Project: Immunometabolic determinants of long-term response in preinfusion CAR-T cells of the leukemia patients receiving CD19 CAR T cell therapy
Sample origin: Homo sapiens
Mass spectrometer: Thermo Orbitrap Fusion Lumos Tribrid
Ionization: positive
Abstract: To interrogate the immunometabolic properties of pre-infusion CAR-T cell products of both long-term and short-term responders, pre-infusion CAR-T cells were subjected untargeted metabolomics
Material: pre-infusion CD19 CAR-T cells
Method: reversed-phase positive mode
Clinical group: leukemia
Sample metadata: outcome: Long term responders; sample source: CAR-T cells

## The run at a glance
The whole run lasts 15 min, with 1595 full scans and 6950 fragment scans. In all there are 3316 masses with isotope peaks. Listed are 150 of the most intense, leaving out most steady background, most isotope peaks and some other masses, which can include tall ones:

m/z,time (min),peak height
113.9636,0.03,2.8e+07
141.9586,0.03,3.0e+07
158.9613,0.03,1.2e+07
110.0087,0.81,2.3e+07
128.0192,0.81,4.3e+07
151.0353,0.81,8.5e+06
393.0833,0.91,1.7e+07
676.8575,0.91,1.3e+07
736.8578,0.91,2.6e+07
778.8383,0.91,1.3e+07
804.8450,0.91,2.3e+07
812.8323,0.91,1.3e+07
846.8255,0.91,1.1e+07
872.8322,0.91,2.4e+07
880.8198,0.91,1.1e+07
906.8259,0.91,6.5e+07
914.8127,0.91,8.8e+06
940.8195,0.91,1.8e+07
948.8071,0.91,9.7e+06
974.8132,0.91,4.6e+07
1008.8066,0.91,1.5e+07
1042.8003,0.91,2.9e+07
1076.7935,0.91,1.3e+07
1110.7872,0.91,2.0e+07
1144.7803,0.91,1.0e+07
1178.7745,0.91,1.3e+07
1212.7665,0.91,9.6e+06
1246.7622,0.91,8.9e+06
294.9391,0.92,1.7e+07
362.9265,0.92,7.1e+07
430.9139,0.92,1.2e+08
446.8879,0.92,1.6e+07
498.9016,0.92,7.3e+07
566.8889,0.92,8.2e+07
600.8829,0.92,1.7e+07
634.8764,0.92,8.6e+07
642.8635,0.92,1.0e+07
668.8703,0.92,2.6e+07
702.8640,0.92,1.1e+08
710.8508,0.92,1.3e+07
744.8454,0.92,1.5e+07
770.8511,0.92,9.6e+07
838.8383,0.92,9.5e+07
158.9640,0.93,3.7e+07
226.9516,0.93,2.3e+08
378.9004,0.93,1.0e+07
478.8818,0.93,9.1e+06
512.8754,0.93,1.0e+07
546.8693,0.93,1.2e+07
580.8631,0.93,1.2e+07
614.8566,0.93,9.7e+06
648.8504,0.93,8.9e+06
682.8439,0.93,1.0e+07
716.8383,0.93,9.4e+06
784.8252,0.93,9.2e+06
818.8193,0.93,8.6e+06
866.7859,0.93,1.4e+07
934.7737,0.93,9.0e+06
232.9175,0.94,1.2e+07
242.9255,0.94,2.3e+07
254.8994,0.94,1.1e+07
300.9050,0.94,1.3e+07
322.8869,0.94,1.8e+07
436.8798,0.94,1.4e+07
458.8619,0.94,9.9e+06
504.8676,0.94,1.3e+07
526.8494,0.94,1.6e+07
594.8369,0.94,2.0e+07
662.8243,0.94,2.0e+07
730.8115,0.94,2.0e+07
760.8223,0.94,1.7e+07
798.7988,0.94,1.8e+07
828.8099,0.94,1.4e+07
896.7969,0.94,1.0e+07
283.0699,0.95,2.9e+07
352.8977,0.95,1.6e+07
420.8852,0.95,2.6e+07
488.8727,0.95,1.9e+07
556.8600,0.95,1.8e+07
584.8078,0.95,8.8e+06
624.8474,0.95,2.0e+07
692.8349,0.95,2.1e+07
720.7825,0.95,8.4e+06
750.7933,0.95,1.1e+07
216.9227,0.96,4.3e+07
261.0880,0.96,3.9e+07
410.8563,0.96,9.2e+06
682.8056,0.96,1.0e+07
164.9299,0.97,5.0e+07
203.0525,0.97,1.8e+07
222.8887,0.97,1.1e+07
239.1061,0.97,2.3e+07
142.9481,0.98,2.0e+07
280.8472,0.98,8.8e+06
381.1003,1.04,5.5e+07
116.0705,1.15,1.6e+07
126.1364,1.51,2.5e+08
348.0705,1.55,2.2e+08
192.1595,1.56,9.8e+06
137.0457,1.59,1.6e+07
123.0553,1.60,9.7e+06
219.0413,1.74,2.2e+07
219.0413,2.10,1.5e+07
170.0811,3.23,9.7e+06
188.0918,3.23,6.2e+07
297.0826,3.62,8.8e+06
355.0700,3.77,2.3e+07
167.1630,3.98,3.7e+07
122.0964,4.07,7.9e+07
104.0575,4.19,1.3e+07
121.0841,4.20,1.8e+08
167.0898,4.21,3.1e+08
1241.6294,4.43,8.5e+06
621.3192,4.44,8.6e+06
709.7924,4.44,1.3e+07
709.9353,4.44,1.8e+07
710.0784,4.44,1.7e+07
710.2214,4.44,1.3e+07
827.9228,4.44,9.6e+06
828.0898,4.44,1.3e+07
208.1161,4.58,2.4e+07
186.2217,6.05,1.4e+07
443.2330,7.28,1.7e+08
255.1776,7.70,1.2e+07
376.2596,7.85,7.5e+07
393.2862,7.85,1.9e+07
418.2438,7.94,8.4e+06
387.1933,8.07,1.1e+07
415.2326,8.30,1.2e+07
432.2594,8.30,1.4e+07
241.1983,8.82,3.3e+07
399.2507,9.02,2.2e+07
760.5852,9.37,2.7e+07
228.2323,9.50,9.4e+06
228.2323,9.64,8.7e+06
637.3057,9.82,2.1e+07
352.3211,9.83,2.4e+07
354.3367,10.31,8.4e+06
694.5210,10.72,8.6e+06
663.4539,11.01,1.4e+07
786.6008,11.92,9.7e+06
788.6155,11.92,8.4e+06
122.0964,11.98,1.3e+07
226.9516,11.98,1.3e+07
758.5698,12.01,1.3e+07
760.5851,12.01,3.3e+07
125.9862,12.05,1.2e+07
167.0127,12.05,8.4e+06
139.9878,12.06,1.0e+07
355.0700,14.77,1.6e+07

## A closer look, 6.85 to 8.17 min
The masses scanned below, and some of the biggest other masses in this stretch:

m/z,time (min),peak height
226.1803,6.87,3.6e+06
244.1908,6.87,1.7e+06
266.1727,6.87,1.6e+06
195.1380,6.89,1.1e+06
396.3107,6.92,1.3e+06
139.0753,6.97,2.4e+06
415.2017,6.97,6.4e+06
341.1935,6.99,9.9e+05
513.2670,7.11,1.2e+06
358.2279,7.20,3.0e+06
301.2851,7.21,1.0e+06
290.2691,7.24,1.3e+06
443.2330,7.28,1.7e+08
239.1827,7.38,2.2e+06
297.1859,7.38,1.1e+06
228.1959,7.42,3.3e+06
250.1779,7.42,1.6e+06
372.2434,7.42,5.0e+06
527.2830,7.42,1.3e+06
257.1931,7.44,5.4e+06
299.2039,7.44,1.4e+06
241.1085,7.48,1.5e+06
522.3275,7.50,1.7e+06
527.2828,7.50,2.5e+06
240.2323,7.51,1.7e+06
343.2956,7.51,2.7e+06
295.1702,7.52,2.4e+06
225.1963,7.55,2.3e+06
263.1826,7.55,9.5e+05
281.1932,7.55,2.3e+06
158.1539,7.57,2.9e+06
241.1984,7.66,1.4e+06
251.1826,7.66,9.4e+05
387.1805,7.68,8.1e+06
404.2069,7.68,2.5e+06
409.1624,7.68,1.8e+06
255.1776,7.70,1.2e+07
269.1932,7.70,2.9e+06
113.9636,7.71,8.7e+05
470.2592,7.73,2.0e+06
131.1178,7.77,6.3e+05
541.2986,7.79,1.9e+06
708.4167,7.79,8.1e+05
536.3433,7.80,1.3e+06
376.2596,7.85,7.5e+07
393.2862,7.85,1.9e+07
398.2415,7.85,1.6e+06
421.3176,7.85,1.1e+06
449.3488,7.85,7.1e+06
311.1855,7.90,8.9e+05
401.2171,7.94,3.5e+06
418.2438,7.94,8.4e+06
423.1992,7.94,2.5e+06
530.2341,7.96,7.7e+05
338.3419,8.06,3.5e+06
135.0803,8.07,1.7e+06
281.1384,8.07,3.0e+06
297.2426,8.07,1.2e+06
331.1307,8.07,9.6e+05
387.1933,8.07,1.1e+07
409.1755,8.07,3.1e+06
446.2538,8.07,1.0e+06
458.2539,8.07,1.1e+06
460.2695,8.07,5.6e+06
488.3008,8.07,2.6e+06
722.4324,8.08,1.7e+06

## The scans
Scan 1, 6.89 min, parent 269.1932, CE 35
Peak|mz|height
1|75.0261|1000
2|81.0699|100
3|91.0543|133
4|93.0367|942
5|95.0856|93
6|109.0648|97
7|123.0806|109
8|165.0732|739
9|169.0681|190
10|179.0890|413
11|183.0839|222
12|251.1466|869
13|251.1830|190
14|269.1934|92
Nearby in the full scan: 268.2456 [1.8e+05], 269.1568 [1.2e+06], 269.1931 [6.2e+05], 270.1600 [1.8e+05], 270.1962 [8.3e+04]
Small ions: 123.0806 C8H11O+, 109.0648 C7H9O+, 95.0856 C7H11+, 81.0699 C6H9+. The spectrum may be mixed.

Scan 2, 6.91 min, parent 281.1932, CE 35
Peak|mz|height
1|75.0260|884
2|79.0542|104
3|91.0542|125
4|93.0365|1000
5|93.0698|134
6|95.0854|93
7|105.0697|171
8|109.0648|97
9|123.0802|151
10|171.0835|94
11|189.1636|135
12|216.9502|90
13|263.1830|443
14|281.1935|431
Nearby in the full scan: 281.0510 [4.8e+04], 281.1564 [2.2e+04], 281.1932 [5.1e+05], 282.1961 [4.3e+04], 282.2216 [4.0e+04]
Formula candidates: C17H29OS+, score 0.63. Under C17H29OS+: assigned ions: 263.1830 C17H27S+, 189.1636 C14H21+, 171.0835 C9H15OS+, 123.0802 C8H11O+, 109.0648 C7H9O+, 105.0697 C8H9+, 95.0854 C7H11+, 93.0698 C7H9+, 93.0365 C3H9OS+, 91.0542 C7H7+, 79.0542 C6H7+, 75.0260 C3H7S+. Mass differences fit H2O to 263.1830.

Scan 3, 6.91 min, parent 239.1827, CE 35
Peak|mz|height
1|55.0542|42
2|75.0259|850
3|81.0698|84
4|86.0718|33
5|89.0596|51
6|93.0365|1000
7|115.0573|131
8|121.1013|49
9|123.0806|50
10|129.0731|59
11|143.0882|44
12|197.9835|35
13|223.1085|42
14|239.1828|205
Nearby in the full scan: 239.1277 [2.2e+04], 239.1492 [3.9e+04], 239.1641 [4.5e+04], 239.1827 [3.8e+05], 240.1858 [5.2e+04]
Small ions: 81.0698 C6H9+.

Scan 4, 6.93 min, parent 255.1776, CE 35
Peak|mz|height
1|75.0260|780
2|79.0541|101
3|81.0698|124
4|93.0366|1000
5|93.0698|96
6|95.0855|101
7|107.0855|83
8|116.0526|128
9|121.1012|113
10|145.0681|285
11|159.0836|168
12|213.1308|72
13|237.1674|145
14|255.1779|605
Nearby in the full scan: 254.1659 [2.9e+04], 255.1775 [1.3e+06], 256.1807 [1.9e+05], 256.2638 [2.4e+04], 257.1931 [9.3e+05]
Formula candidates: C15H27OS+, score 0.87. Under C15H27OS+: assigned product ions: 237.1674 C15H25S+, 213.1308 C12H21OS+, 159.0836 C8H15OS+, 145.0681 C7H13OS+, 121.1012 C9H13+, 107.0855 C8H11+, 95.0855 C7H11+, 93.0698 C7H9+, 93.0366 C3H9OS+, 81.0698 C6H9+, 79.0541 C6H7+, 75.0260 C3H7S+. Mass differences fit H2O to 237.1674.

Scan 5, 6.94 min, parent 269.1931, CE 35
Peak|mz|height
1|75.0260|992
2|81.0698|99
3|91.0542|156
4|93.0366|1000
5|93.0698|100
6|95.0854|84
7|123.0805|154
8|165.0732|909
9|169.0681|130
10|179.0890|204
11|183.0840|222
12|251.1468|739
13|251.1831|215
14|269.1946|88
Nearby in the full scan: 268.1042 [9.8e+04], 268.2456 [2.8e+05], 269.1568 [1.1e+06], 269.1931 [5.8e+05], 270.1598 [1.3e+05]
Formula candidates: C16H29OS+, score 0.60. Under C16H29OS+: assigned product ions: 251.1831 C16H27S+, 183.0840 C10H15OS+, 169.0681 C9H13OS+, 123.0805 C8H11O+, 95.0854 C7H11+, 93.0698 C7H9+, 93.0366 C3H9OS+, 91.0542 C7H7+, 81.0698 C6H9+, 75.0260 C3H7S+. The spectrum may be mixed.

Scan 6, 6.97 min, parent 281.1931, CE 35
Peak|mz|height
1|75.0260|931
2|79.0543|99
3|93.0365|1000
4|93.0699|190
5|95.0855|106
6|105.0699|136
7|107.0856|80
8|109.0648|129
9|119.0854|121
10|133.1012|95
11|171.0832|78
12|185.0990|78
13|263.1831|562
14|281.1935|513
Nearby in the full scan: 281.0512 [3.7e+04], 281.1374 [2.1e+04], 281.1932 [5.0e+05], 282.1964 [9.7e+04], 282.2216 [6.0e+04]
Formula candidates: C17H29OS+, score 0.47. Mass differences fit H2O to 263.1831. Small ions: 133.1012 C10H13+, 119.0854 C9H11+, 109.0648 C7H9O+, 107.0856 C8H11+, 105.0699 C8H9+, 95.0855 C7H11+, 93.0699 C7H9+, 79.0543 C6H7+.

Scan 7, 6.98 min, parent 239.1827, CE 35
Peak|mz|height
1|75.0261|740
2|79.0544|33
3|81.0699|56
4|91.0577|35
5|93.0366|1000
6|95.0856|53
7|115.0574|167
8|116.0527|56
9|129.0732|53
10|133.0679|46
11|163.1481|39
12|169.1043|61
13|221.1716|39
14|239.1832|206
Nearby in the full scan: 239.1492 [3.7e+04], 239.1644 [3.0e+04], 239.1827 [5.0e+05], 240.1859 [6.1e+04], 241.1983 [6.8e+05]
Small ions: 95.0856 C7H11+, 81.0699 C6H9+.

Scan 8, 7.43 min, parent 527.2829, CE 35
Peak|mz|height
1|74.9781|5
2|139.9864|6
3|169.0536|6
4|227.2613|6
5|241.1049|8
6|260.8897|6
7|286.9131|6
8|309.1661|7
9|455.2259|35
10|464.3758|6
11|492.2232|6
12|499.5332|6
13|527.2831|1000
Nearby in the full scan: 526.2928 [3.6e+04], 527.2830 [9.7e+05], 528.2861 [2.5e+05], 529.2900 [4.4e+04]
Ion formula C25H44NaO10+; adduct and structure open. Another ion of the same compound would help confirm this.

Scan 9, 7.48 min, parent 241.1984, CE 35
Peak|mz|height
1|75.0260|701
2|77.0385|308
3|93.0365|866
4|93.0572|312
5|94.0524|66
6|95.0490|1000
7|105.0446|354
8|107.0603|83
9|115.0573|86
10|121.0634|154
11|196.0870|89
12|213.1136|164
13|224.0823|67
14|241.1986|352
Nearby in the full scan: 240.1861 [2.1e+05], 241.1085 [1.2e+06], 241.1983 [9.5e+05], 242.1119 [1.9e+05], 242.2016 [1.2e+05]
Unknown. The spectrum may be mixed.

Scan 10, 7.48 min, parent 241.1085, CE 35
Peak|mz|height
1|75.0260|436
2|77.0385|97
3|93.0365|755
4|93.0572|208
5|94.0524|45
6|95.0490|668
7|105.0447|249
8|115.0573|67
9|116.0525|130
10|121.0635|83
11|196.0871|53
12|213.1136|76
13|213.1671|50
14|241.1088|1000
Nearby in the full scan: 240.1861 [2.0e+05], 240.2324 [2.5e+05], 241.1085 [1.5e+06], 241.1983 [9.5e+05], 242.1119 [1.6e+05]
Mass differences fit CO to 213.1136. Small ions: 105.0447 C6H5N2+, 95.0490 C6H7O+, 77.0385 C6H5+.

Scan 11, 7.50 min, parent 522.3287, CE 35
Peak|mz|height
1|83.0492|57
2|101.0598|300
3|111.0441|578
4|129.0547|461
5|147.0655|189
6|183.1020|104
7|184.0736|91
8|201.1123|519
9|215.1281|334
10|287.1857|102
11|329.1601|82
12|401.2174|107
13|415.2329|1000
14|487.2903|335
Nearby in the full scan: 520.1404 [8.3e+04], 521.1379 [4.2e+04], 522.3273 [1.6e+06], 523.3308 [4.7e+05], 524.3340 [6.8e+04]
C25H48NO10+; most likely C25H44O10 as [M+NH4]+. No structure assigned.
Fragment ions:
- 487.2903: C25H43O9+ loss of H2O + NH3
- 287.1857: C15H27O5+
- 215.1281: C11H19O4+
- 201.1123: C10H17O4+
- 183.1020: C10H15O3+
- 147.0655: C6H11O4+
- 129.0547: C6H9O3+
- 111.0441: C6H7O2+
- 101.0598: C5H9O2+
- 83.0492: C5H7O+

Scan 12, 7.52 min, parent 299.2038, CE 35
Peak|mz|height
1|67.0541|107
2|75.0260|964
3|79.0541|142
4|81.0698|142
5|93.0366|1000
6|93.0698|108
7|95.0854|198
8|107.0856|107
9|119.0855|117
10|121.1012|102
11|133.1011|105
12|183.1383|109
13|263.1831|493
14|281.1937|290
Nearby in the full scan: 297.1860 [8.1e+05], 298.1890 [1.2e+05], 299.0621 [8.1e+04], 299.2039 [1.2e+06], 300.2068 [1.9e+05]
Ion formula probably C17H31O2S+.
Fragment ions:
- 281.1937: C17H29OS+ loss of H2O
- 263.1831: C17H27S+ loss of 2 H2O
- 183.1383: C11H19O2+
- 133.1011: C10H13+
- 121.1012: C9H13+
- 119.0855: C9H11+
- 107.0856: C8H11+
- 95.0854: C7H11+
- 93.0698: C7H9+
- 93.0366: C3H9OS+
- 81.0698: C6H9+
- 79.0541: C6H7+
- 75.0260: C3H7S+
- 67.0541: C5H7+

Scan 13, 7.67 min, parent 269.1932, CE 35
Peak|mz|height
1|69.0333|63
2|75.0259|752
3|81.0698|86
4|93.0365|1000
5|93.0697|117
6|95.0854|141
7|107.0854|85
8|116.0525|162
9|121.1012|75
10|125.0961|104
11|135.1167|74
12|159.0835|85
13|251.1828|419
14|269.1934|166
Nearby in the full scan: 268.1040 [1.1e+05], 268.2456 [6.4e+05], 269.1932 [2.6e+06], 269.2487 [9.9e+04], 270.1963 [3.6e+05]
Formula candidates: C16H29OS+, score 0.89. Under C16H29OS+: assigned product ions: 251.1828 C16H27S+, 159.0835 C8H15OS+, 135.1167 C10H15+, 125.0961 C8H13O+, 121.1012 C9H13+, 107.0854 C8H11+, 95.0854 C7H11+, 93.0697 C7H9+, 93.0365 C3H9OS+, 81.0698 C6H9+, 75.0259 C3H7S+, 69.0333 C4H5O+. Mass differences fit H2O to 251.1828.

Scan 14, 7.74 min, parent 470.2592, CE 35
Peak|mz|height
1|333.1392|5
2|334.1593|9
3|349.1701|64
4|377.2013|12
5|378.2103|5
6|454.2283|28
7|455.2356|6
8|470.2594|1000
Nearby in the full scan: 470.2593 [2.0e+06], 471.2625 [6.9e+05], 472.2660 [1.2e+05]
[M]+ of C33H32N3; a weak lead is victoria blue B, CN(C)c1ccc(C(=C2C=CC(=[N+](C)C)C=C2)c2ccc(Nc3ccccc3)c3ccccc23)cc1 or something close to it.
Fragment ions:
- 470.2594: C33H32N3+ precursor
- 454.2283: C32H28N3+ loss of CH4
- 377.2013: C27H25N2+ loss of C6H7N
- 349.1701: C25H21N2+
- 334.1593: C25H20N+
- 333.1392: C24H17N2+
Structure candidates for C33H32N3 [M]+, most likely first:
- victoria blue B, CN(C)c1ccc(C(=C2C=CC(=[N+](C)C)C=C2)c2ccc(Nc3ccccc3)c3ccccc23)cc1: 34%
- other: 66%

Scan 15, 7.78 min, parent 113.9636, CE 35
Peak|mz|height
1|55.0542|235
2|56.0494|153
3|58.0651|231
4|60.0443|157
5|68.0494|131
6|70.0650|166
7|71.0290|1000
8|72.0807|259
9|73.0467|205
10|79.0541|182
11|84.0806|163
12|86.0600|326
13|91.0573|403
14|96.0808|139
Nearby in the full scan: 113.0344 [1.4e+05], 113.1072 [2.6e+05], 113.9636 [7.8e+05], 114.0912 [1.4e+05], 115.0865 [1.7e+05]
No confident match or formula.

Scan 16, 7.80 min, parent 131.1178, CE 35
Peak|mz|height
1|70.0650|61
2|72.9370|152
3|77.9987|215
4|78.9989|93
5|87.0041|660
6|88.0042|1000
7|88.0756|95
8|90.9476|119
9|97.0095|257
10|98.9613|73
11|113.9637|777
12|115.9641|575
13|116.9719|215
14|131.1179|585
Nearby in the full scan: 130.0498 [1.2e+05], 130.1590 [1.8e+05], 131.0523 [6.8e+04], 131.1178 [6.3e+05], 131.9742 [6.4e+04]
Ion formula probably C6H15N2O+. Some main peaks are unassigned, so the spectrum may be mixed.

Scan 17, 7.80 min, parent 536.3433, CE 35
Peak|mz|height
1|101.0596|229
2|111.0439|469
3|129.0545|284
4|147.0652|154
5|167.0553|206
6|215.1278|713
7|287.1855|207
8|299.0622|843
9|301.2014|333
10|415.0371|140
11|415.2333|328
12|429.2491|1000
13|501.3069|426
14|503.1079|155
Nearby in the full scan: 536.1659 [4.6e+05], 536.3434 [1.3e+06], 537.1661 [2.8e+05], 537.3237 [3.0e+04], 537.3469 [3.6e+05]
Mass differences fit H2O + NH3 to 501.3069. Small ions: 147.0652 C6H11O4+, 129.0545 C6H9O3+, 111.0439 C6H7O2+, 101.0596 C5H9O2+.

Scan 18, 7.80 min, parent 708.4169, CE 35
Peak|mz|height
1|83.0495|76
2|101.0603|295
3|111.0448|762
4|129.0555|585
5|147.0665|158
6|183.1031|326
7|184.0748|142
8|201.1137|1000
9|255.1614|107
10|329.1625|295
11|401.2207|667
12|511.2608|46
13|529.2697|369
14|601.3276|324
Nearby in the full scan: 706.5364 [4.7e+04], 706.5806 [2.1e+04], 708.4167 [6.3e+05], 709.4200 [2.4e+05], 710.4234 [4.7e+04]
Small ions: 147.0665 C7H7N4+, 83.0495 C5H7O+.

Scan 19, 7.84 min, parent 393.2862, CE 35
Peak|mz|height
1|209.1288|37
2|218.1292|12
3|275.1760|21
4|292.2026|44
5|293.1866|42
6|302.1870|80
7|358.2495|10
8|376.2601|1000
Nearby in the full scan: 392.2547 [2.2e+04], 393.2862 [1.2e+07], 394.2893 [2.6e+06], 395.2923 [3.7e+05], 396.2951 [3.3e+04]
[M+NH4]+ of C21H33N3O3; best candidate, uncertain: CC(C)(C)C(=O)Nc1cc(NC(=O)C(C)(C)C)cc(NC(=O)C(C)(C)C)c1.
Fragment ions:
- 376.2601: C21H34N3O3+ loss of NH3
- 293.1866: C16H25N2O3+
- 292.2026: C16H26N3O2+
Structure candidates for C21H33N3O3 [M+NH4]+, most likely first:
- CC(C)(C)C(=O)Nc1cc(NC(=O)C(C)(C)C)cc(NC(=O)C(C)(C)C)c1: 66%
- N-[3,5-bis(2-methylbutanoylamino)phenyl]-2-methylbutanamide, CCC(C)C(=O)Nc1cc(NC(=O)C(C)CC)cc(NC(=O)C(C)CC)c1: 5%
- other: 29%

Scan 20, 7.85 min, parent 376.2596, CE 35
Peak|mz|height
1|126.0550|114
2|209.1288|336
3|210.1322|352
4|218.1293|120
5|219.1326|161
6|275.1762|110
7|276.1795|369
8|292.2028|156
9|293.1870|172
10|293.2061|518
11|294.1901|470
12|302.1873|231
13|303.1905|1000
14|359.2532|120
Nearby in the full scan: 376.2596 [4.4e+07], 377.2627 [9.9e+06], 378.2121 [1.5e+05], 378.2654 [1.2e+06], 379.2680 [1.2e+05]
Appears at about the same time as scan 19, and together they fit one molecule, C21H33N3O3, as [M+NH4]+ there and [M+H]+ here. That would make the ion C21H34N3O3+.

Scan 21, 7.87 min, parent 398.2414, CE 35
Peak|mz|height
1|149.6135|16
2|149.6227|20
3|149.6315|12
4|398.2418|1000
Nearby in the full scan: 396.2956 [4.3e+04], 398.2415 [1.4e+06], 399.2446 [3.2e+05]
Comes out with scan 19, and together they fit one molecule, C21H33N3O3, as [M+NH4]+ there and [M+Na]+ here. So this ion is probably C21H33N3NaO3+.

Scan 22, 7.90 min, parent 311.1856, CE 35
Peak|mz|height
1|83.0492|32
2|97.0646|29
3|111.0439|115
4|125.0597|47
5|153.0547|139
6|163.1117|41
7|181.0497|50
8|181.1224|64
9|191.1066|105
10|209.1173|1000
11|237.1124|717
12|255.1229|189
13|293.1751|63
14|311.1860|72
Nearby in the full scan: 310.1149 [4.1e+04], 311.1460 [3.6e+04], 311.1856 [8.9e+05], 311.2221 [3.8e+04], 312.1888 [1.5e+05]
C17H27O5+; most likely C17H26O5 as [M+H]+. No structure assigned.
Fragment ions:
- 311.1860: C17H27O5+ precursor
- 293.1751: C17H25O4+ loss of H2O
- 255.1229: C13H19O5+ loss of C4H8
- 237.1124: C13H17O4+ loss of C4H10O
- 209.1173: C12H17O3+
- 191.1066: C12H15O2+
- 181.1224: C11H17O2+
- 181.0497: C9H9O4+
- 163.1117: C11H15O+
- 153.0547: C8H9O3+
- 125.0597: C7H9O2+
- 111.0439: C6H7O2+

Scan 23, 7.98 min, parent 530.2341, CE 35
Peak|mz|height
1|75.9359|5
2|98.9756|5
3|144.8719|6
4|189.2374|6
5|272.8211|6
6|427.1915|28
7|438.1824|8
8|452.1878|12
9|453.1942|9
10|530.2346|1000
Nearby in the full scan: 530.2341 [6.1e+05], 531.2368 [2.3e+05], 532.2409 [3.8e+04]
Ion formula probably C36H28N5+.
Fragment ions:
- 530.2346: C36H28N5+ precursor
- 453.1942: C30H23N5+•
- 452.1878: C30H22N5+ loss of C6H6
- 427.1915: C29H23N4+
Structure candidates for C36H28N5 [M]+, most likely first:
- 2-N,3-N,7-N,5-tetraphenylphenazin-5-ium-2,3,7-triamine, c1ccc(Nc2ccc3nc4cc(Nc5ccccc5)c(Nc5ccccc5)cc4[n+](-c4ccccc4)c3c2)cc1: 60%
- other: 40%

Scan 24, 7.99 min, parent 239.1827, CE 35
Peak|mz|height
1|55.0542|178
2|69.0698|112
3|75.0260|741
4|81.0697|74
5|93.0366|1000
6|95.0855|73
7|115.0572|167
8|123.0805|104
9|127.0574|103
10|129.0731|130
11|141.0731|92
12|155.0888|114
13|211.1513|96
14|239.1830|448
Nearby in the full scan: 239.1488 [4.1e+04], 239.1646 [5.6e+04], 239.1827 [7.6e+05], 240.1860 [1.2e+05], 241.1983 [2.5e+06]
Small ions: 95.0855 C7H11+, 81.0697 C6H9+, 69.0698 C5H9+, 55.0542 C4H7+.

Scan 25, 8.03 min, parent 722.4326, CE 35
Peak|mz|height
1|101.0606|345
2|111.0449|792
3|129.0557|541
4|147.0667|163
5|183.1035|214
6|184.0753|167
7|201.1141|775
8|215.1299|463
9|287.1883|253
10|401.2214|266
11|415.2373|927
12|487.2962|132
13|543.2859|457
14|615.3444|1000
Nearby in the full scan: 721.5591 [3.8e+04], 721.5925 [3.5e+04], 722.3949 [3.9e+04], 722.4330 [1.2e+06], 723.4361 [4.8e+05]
Ion formula probably C35H64NO14+.
Fragment ions:
- 287.1883: C18H25NO2+•
- 215.1299: C14H17NO+•
- 201.1141: C13H15NO+•
- 184.0753: C12H10NO+
- 183.1035: C13H13N+•
- 111.0449: C6H7O2+
- 101.0606: C5H9O2+

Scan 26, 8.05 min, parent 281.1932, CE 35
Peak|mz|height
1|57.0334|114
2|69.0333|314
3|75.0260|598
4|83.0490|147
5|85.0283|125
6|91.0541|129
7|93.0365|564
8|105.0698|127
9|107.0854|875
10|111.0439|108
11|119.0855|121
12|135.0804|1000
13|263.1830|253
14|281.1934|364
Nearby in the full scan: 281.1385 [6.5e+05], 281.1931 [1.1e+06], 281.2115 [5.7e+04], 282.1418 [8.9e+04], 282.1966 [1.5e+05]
Formula candidates: C17H29OS+, score 0.45. Mass differences fit H2O to 263.1830. Small ions: 135.0804 C9H11O+, 119.0855 C9H11+, 107.0854 C8H11+, 105.0698 C8H9+, 91.0541 C7H7+, 83.0490 C5H7O+, 69.0333 C4H5O+, 57.0334 C3H5O+.

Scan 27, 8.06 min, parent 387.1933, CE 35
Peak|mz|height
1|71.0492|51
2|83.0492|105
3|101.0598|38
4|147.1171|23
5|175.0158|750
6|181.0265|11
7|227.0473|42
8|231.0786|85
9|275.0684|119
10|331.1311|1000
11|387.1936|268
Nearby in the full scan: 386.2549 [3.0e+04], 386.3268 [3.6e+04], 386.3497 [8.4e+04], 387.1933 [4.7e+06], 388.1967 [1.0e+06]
Formula candidates: C19H32O6P+, score 0.84. The first would be C19H31O6P as [M+H]+. Under C19H32O6P+: fragments: 331.1311 C15H24O6P+, 275.0684 C11H16O6P+, 231.0786 C10H16O4P+, 227.0473 C10H12O4P+, 175.0158 C6H8O4P+, 83.0492 C5H7O+, 71.0492 C4H7O+. Mass differences fit C4H8 to 331.1311.

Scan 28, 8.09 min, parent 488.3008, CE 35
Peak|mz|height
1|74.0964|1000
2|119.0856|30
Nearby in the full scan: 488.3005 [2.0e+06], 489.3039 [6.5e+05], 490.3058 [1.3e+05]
Ion formula probably C28H42NO6+. A better scan would help confirm this.
Fragment ions:
- 74.0964: C4H12N+

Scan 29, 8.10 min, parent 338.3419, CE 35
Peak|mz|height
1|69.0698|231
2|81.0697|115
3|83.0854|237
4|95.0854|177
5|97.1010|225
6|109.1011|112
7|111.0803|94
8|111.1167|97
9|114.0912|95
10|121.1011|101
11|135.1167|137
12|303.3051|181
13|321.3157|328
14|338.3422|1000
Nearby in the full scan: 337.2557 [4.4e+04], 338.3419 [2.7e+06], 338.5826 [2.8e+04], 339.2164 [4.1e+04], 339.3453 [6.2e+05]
C22H44NO+; most likely C22H43NO as [M+H]+. No structure assigned. Likely class: Fatty Acyls.
Fragment ions:
- 338.3422: C22H44NO+ precursor
- 321.3157: C22H41O+ loss of NH3
- 303.3051: C22H39+ loss of H2O + NH3
- 135.1167: C10H15+
- 121.1011: C9H13+
- 114.0912: C6H12NO+
- 111.1167: C8H15+
- 111.0803: C7H11O+
- 109.1011: C8H13+
- 97.1010: C7H13+
- 95.0854: C7H11+
- 83.0854: C6H11+
- 81.0697: C6H9+
- 69.0698: C5H9+

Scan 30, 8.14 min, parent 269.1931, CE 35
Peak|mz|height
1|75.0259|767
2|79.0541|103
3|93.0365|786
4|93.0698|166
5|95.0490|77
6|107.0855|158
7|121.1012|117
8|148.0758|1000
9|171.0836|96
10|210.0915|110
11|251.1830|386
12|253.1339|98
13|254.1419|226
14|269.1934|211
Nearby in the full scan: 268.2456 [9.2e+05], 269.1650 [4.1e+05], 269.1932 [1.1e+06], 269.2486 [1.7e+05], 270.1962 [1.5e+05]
Mass differences fit H2O to 251.1830. Small ions: 121.1012 C9H13+, 107.0855 C8H11+, 95.0490 C6H7O+, 93.0698 C7H9+, 79.0541 C6H7+.

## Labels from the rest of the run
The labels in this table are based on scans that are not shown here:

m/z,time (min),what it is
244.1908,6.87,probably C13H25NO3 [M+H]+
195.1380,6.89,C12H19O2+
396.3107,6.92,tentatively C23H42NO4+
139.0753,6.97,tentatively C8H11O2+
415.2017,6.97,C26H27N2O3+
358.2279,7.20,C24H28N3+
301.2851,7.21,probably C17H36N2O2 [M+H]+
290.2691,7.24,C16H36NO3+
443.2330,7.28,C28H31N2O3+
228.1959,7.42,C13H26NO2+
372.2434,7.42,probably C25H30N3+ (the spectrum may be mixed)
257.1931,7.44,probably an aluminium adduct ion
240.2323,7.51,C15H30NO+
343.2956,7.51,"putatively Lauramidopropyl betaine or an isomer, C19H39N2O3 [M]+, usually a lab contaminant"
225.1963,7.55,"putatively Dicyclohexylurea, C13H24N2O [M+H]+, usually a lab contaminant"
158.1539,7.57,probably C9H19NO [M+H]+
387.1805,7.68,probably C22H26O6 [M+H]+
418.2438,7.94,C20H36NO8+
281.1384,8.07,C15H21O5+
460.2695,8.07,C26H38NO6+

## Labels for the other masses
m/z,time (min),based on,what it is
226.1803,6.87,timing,probably [M+H-H2O]+ of the molecule that gives 244.1908 (C13H25NO3)
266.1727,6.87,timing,probably [M+Na]+ of the molecule that gives 244.1908 (C13H25NO3)
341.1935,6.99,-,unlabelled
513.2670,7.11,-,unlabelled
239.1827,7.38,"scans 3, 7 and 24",unlabelled
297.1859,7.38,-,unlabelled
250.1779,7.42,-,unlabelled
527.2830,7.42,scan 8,probably C25H44NaO10+
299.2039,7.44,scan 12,tentatively C17H31O2S+
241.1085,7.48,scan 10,unlabelled
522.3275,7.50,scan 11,probably C25H44O10 [M+NH4]+
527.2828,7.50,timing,probably [M+Na]+ of the molecule that gives 522.3275 (C25H44O10)
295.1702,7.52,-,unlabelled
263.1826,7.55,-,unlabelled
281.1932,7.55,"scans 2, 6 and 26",unlabelled
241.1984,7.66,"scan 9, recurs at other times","unlabelled (perhaps background, or a peak's tail)"
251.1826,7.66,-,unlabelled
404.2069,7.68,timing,probably [M+NH4]+ of the molecule that gives 387.1805 (C22H26O6)
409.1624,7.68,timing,probably [M+Na]+ of the molecule that gives 387.1805 (C22H26O6)
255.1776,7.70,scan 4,unlabelled
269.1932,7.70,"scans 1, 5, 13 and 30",unlabelled
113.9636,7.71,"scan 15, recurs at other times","unlabelled (perhaps background, or a peak's tail)"
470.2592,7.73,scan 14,"tentatively victoria blue B or an isomer, C33H32N3 [M]+"
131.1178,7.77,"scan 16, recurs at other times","tentatively C6H15N2O+ (the spectrum may be mixed) (perhaps background, or a peak's tail)"
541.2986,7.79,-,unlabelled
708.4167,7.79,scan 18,unlabelled
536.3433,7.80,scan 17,unlabelled
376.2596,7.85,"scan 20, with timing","probably [M+H]+ of the molecule that gives 393.2862 (C21H33N3O3), usually a lab contaminant"
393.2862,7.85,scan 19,"tentatively CC(C)(C)C(=O)Nc1cc(NC(=O)C(C)(C)C)cc(NC(=O)C(C)(C)C)c1, C21H33N3O3 [M+NH4]+, usually a lab contaminant"
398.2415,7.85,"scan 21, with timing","probably [M+Na]+ of the molecule that gives 393.2862 (C21H33N3O3), usually a lab contaminant"
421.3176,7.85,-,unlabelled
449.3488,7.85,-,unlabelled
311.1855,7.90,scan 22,probably C17H26O5 [M+H]+
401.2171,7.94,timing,probably [M+H]+ of the molecule that gives 418.2438 (C20H32O8)
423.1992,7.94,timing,probably [M+Na]+ of the molecule that gives 418.2438 (C20H32O8)
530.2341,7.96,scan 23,tentatively C36H28N5+
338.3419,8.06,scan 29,probably C22H43NO [M+H]+
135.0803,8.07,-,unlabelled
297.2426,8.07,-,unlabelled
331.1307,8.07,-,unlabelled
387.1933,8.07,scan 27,unlabelled
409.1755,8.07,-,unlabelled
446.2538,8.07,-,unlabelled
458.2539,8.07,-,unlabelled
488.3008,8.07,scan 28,tentatively C28H42NO6+
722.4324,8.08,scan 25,tentatively C35H64NO14+

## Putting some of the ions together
- At 6.87 min, 3 masses probably come from one molecule, C13H25NO3: 244.1908 [M+H]+, 266.1727 [M+Na]+ and 226.1803 [M+H-H2O]+.
- At 7.50 min, 2 masses probably come from one molecule, C25H44O10: 522.3275 [M+NH4]+ and 527.2828 [M+Na]+.
- At 7.68 min, 3 masses probably come from one molecule, C22H26O6: 387.1805 [M+H]+, 409.1624 [M+Na]+ and 404.2069 [M+NH4]+.
- At 7.85 min, 3 masses probably come from one molecule, tentatively CC(C)(C)C(=O)Nc1cc(NC(=O)C(C)(C)C)cc(NC(=O)C(C)(C)C)c1 (C21H33N3O3), usually a lab contaminant: 393.2862 [M+NH4]+, 376.2596 [M+H]+ and 398.2415 [M+Na]+.
- At 7.94 min, 3 masses probably come from one molecule, C20H32O8: 418.2438 [M+NH4]+, 401.2171 [M+H]+ and 423.1992 [M+Na]+.